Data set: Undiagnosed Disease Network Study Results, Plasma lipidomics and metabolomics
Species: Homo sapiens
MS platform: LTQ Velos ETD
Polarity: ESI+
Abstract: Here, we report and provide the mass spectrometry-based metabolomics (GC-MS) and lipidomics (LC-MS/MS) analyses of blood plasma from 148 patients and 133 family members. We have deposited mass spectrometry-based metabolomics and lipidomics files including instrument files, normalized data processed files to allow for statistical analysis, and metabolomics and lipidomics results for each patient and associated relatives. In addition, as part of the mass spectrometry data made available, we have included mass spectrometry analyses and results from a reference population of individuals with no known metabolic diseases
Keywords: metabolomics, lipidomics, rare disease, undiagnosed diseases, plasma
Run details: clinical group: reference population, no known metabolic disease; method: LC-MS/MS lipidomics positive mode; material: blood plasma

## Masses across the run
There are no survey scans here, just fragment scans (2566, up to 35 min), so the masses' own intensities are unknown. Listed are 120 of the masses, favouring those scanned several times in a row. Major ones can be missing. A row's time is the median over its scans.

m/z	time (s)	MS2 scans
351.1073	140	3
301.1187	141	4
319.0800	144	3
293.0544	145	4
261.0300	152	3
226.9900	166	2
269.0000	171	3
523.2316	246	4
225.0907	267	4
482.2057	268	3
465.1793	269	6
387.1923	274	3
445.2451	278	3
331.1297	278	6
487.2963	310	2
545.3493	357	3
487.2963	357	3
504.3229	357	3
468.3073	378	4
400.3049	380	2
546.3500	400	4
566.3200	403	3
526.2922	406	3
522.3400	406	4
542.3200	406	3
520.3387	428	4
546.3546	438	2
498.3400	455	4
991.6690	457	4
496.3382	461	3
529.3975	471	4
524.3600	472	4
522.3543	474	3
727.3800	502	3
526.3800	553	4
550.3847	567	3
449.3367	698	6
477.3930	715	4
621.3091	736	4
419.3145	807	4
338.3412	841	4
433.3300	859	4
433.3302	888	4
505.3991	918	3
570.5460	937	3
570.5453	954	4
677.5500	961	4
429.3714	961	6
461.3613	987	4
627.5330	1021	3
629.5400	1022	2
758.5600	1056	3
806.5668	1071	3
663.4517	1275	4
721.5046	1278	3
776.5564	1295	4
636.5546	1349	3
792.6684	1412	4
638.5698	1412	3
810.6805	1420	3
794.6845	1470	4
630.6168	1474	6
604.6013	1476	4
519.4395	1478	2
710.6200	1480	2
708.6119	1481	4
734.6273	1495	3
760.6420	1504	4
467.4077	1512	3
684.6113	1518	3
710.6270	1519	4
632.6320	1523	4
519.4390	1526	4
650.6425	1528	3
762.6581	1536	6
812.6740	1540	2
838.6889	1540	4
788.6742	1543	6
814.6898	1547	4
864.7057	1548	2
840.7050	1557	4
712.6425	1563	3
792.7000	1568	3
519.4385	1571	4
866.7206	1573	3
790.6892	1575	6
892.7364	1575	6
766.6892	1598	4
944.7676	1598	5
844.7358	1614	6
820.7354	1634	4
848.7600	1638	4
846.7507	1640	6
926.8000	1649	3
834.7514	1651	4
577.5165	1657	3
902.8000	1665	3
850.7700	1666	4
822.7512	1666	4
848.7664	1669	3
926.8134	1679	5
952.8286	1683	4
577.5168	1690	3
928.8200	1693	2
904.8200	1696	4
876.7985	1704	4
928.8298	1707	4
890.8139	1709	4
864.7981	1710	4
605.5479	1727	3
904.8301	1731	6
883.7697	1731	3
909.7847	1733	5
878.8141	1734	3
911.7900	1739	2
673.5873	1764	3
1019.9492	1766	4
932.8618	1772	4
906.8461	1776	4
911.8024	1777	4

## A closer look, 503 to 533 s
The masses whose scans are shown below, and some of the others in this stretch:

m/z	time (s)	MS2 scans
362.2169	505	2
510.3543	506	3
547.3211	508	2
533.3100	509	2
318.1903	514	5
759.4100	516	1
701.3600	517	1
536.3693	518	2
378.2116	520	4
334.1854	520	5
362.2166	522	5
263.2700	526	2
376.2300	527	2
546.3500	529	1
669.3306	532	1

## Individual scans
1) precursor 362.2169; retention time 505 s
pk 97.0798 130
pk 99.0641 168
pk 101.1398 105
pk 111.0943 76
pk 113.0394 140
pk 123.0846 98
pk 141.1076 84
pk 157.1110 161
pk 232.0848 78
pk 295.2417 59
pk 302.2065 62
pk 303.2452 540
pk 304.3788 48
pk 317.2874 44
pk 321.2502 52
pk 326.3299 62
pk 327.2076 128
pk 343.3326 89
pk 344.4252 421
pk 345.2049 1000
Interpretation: Best ion formula, uncertain: C17H32NO7+. This scan alone may not settle the call.

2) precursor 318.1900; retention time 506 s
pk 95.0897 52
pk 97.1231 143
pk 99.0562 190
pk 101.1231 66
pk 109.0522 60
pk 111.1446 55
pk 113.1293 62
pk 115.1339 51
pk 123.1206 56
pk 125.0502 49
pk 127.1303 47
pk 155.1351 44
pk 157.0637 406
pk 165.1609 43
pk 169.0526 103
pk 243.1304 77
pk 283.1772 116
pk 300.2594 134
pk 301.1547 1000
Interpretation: Best ion formula, uncertain: C15H28NO6+. This scan alone may not settle the call.

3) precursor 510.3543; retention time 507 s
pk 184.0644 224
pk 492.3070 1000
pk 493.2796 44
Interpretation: Best ion formula, uncertain: C25H53NO7P+. Some main peaks are unassigned, so the spectrum may be mixed.

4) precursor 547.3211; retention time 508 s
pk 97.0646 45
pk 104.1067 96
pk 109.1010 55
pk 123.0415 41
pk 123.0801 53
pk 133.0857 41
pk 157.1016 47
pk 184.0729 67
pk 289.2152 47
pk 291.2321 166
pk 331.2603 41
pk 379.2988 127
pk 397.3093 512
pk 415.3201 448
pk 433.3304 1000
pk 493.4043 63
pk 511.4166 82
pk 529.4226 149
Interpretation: By mass alone: 123.0801 C8H11O+, 109.1010 C8H13+, 104.1067 C5H14NO+. No formula scored well. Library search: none.

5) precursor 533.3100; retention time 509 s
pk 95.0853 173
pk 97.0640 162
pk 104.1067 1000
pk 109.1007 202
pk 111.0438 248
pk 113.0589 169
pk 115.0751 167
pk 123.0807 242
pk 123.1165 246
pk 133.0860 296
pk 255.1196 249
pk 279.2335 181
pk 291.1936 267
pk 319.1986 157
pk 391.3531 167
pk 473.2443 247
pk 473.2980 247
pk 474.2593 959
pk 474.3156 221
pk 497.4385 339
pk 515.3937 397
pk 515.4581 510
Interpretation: By mass alone: 133.0860 C6H13O3+, 123.1165 C9H15+, 123.0807 C8H11O+, 115.0751 C6H11O2+, 111.0438 C6H7O2+, 109.1007 C8H13+, 104.1067 C5H14NO+, 95.0853 C7H11+. No formula scored well. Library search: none.

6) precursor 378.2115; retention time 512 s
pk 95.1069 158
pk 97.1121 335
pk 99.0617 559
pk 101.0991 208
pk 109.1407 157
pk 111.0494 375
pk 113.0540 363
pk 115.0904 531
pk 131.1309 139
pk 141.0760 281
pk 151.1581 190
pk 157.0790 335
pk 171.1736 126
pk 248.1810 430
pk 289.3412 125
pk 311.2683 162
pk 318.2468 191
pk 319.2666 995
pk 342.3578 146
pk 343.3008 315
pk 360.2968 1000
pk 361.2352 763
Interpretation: Best ion formula, uncertain: C17H32NO8+. This scan alone may not settle the call. Some main peaks are unassigned, so the spectrum may be mixed.

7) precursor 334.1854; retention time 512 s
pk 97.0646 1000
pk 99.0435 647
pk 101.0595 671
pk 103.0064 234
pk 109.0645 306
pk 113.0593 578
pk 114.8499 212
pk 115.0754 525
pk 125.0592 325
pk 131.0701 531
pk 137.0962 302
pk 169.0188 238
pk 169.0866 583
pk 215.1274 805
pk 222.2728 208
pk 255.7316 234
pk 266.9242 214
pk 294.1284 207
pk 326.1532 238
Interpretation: Best ion formula, uncertain: C15H28NO7+. This spectrum alone may not be enough to confirm it.
Assigned peaks: m/z 97.0646 C6H9O+ | m/z 99.0435 C5H7O2+ | m/z 101.0595 C5H9O2+ | m/z 109.0645 C7H9O+ | m/z 113.0593 C6H9O2+ | m/z 115.0754 C6H11O2+ | m/z 125.0592 C7H9O2+ | m/z 131.0701 C6H11O3+ | m/z 137.0962 C9H13O+ loss of C6H15NO6 | m/z 169.0866 C9H13O3+ loss of C6H15NO4 | m/z 215.1274 C11H19O4+ loss of C4H9NO3

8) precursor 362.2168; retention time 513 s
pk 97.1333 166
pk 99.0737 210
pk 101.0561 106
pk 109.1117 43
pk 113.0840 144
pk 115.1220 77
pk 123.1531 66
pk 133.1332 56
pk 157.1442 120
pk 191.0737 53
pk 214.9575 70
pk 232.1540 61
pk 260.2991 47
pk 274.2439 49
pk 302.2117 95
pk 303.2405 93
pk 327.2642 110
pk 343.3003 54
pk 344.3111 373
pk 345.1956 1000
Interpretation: Best ion formula, uncertain: C17H32NO7+. This scan alone may not settle the call.

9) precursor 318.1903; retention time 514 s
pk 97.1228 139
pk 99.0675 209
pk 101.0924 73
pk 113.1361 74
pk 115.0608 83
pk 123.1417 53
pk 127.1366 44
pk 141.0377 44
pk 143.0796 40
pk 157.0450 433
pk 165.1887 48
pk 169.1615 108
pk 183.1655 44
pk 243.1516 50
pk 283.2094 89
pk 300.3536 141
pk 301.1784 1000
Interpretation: Ion formula C15H28NO6+; adduct and structure open. This scan alone may not settle the call. Some main peaks are unassigned, so the spectrum may be mixed.

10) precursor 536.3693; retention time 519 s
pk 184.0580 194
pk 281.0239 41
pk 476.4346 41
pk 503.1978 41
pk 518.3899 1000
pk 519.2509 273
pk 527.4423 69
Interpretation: Ion formula C27H55NO7P+; adduct and structure open. This scan alone may not settle the call. Some main peaks are unassigned, so the spectrum may be mixed.

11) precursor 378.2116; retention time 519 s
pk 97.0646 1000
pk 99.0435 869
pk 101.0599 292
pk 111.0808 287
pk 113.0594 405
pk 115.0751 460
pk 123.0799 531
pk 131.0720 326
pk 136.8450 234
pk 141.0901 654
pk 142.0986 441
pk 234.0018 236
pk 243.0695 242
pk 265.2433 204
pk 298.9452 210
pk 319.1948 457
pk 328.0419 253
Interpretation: Best ion formula, uncertain: C17H32NO8+. This scan alone may not settle the call.
Assigned peaks: m/z 97.0646 C6H9O+ | m/z 99.0435 C5H7O2+ | m/z 101.0599 C5H9O2+ | m/z 111.0808 C7H11O+ | m/z 113.0594 C6H9O2+ | m/z 115.0751 C6H11O2+ | m/z 123.0799 C8H11O+ | m/z 141.0901 C8H13O2+

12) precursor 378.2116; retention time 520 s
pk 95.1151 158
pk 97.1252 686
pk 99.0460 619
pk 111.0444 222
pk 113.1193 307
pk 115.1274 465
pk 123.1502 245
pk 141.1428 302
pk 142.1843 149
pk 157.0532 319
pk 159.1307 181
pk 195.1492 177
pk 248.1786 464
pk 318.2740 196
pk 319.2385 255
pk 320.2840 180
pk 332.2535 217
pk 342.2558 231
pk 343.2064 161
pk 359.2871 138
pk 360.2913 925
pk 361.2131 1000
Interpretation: Best ion formula, uncertain: C17H32NO8+. This scan alone may not settle the call.

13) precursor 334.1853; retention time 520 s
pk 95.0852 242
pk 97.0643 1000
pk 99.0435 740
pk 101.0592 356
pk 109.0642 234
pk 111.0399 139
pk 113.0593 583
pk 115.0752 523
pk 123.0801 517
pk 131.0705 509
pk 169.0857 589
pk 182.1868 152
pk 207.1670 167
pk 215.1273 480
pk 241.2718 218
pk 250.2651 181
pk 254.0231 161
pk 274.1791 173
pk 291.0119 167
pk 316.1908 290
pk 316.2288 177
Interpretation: By mass alone: 131.0705 C6H11O3+, 123.0801 C8H11O+, 115.0752 C6H11O2+, 113.0593 C6H9O2+, 109.0642 C7H9O+, 101.0592 C5H9O2+, 99.0435 C5H7O2+, 97.0643 C6H9O+, 95.0852 C7H11+. Tentative formulas, best first: C15H28NO7+ 0.50. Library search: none.

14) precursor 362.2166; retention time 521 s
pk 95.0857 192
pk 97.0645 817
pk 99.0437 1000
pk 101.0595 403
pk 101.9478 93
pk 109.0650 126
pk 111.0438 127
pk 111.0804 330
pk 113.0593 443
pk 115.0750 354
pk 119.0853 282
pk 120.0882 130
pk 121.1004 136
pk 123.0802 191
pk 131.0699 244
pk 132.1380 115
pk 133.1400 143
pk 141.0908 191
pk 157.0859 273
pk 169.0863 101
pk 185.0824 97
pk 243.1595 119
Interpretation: C17H32NO7+; most likely C17H28O7 as [M+NH4]+. No structure assigned.
Assigned peaks: m/z 95.0857 C7H11+ | m/z 97.0645 C6H9O+ | m/z 99.0437 C5H7O2+ | m/z 101.0595 C5H9O2+ | m/z 109.0650 C7H9O+ | m/z 111.0438 C6H7O2+ | m/z 111.0804 C7H11O+ | m/z 113.0593 C6H9O2+ | m/z 115.0750 C6H11O2+ | m/z 119.0853 C9H11+ | m/z 121.1004 C9H13+ | m/z 123.0802 C8H11O+ | m/z 131.0699 C6H11O3+ | m/z 141.0908 C8H13O2+ | m/z 157.0859 C8H13O3+ | m/z 169.0863 C9H13O3+ loss of C8H19NO4 | m/z 243.1595 C13H23O4+ loss of C4H9NO3

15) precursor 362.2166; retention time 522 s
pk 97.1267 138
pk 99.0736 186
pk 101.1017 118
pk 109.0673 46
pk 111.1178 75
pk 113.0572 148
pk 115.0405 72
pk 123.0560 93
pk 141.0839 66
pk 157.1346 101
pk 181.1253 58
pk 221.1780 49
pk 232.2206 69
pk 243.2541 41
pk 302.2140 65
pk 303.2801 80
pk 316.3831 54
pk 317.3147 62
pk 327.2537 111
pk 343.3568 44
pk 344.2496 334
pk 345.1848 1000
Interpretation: Ion formula C17H32NO7+; adduct and structure open. This scan alone may not settle the call.

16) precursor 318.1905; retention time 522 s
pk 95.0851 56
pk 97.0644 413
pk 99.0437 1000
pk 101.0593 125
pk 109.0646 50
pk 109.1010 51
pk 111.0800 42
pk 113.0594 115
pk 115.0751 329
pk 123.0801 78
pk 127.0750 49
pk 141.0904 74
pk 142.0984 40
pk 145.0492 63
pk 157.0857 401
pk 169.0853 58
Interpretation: C15H28NO6+; most likely C15H24O6 as [M+NH4]+. No structure assigned.
Assigned peaks: m/z 95.0851 C7H11+ | m/z 97.0644 C6H9O+ | m/z 99.0437 C5H7O2+ | m/z 101.0593 C5H9O2+ | m/z 109.0646 C7H9O+ | m/z 109.1010 C8H13+ | m/z 111.0800 C7H11O+ | m/z 113.0594 C6H9O2+ | m/z 115.0751 C6H11O2+ | m/z 123.0801 C8H11O+ loss of C7H17NO5 | m/z 127.0750 C7H11O2+ loss of C8H17NO4 | m/z 141.0904 C8H13O2+ loss of C7H15NO4 | m/z 145.0492 C6H9O4+ loss of C9H19NO2 | m/z 157.0857 C8H13O3+ loss of C7H15NO3 | m/z 169.0853 C9H13O3+ loss of C6H15NO3
Structure candidates for C15H24O6 [M+NH4]+, most likely first: 0.11 CC=COC1C(C2COC(C)(C)O2)OC2OC(C)(C)OC21 | 0.89 other

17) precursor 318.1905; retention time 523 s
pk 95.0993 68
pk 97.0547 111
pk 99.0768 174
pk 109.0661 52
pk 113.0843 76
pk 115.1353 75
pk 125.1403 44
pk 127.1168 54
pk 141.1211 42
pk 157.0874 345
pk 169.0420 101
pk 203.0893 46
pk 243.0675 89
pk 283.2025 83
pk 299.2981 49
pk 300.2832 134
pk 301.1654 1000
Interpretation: Best ion formula, uncertain: C15H28NO6+. This scan alone may not settle the call.

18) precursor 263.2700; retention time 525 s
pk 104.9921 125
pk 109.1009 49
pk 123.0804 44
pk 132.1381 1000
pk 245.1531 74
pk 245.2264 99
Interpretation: Best ion formula, uncertain: C14H35N2O2+.
Assigned peaks: m/z 109.1009 C8H13+ | m/z 132.1381 C7H18NO+ loss of C7H17NO

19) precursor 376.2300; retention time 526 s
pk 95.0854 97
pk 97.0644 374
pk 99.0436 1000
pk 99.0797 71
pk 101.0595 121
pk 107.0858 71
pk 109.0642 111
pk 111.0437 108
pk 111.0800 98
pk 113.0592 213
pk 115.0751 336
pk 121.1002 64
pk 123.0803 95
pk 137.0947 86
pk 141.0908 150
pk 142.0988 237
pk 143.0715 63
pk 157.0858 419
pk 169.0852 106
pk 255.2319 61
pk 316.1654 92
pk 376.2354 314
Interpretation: Tentative formulas, best first: C16H35NNaO7+ 0.77. If right, neutral C16H35NO7, [M+Na]+. Assuming C16H35NNaO7+: assigned product ions: 169.0852 C9H13O3+, 157.0858 C8H13O3+, 141.0908 C8H13O2+, 123.0803 C8H11O+, 121.1002 C9H13+, 115.0751 C6H11O2+, 113.0592 C6H9O2+, 111.0800 C7H11O+, 111.0437 C6H7O2+, 109.0642 C7H9O+, 107.0858 C8H11+, 101.0595 C5H9O2+, 99.0797 C6H11O+, 99.0436 C5H7O2+, 97.0644 C6H9O+, 95.0854 C7H11+. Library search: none.

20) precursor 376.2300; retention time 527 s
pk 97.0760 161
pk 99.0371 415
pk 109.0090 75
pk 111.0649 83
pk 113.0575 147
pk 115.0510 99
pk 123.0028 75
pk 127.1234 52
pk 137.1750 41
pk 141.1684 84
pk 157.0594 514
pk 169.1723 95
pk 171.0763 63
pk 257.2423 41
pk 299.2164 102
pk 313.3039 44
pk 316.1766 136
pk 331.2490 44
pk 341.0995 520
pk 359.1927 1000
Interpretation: By mass alone: 171.0763 C7H11N2O3+, 97.0760 C5H9N2+. No formula scored well. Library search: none.

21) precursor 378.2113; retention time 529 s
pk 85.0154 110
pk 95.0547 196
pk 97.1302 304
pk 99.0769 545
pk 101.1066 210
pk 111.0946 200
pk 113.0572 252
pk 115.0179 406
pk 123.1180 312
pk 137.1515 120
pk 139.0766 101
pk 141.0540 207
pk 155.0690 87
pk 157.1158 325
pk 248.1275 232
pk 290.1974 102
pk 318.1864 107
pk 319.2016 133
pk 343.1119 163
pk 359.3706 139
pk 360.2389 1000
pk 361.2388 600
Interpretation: Best ion formula, uncertain: C17H32NO8+. This scan alone may not settle the call.

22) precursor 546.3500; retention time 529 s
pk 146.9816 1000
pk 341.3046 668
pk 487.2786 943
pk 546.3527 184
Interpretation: Probably LPC 18:0, C26H54NO7P, as [M+Na]+.
Assigned peaks: m/z 146.9816 C2H5NaO4P+ | m/z 341.3046 C21H41O3+ | m/z 487.2786 C23H45NaO7P+ loss of C3H9N | m/z 546.3527 precursor

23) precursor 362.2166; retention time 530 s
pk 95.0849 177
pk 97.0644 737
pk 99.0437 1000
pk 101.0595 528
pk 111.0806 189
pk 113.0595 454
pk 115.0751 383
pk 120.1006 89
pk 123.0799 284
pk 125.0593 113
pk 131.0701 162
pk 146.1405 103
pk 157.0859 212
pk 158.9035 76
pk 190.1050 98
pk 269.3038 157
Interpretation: C17H32NO7+; most likely C17H28O7 as [M+NH4]+. No structure assigned.
Assigned peaks: m/z 95.0849 C7H11+ | m/z 97.0644 C6H9O+ | m/z 99.0437 C5H7O2+ | m/z 101.0595 C5H9O2+ | m/z 111.0806 C7H11O+ | m/z 113.0595 C6H9O2+ | m/z 115.0751 C6H11O2+ | m/z 123.0799 C8H11O+ | m/z 125.0593 C7H9O2+ | m/z 131.0701 C6H11O3+ | m/z 157.0859 C8H13O3+

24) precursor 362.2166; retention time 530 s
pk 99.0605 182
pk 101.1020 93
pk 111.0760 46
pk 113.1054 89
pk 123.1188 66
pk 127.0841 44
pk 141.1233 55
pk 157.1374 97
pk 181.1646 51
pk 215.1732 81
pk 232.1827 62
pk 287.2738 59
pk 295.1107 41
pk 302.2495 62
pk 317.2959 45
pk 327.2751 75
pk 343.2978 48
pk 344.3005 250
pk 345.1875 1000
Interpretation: Ion formula C17H32NO7+; adduct and structure open. This scan alone may not settle the call.

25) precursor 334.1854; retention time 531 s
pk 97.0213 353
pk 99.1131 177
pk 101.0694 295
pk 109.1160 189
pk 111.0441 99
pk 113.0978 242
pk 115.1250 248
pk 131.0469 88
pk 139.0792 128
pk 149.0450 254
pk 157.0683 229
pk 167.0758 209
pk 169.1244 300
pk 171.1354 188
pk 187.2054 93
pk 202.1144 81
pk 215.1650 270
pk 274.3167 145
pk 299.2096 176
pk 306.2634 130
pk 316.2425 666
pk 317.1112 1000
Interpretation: By mass alone: 111.0441 C6H7O2+. No formula scored well. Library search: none.

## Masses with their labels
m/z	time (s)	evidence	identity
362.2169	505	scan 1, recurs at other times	tentatively C17H32NO7+ (perhaps background, or a peak's tail)
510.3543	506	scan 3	tentatively C25H53NO7P+ (the spectrum may be mixed)
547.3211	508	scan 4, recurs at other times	no label (perhaps background, or a peak's tail)
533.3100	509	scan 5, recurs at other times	no label (perhaps background, or a peak's tail)
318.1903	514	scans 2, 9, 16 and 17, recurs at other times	probably C15H24O6 [M+NH4]+ (perhaps background, or a peak's tail)
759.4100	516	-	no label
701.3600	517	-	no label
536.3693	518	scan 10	probably C27H55NO7P+ (the spectrum may be mixed)
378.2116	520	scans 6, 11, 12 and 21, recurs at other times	tentatively C17H32NO8+ (the spectrum may be mixed) (perhaps background, or a peak's tail)
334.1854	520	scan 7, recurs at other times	tentatively C15H28NO7+ (perhaps background, or a peak's tail)
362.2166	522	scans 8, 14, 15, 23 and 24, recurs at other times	probably C17H28O7 [M+NH4]+ (perhaps background, or a peak's tail)
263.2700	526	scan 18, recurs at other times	tentatively C14H35N2O2+ (perhaps background, or a peak's tail)
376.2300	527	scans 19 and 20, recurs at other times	no label (perhaps background, or a peak's tail)
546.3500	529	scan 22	likely LPC 18:0, C26H54NO7P [M+Na]+
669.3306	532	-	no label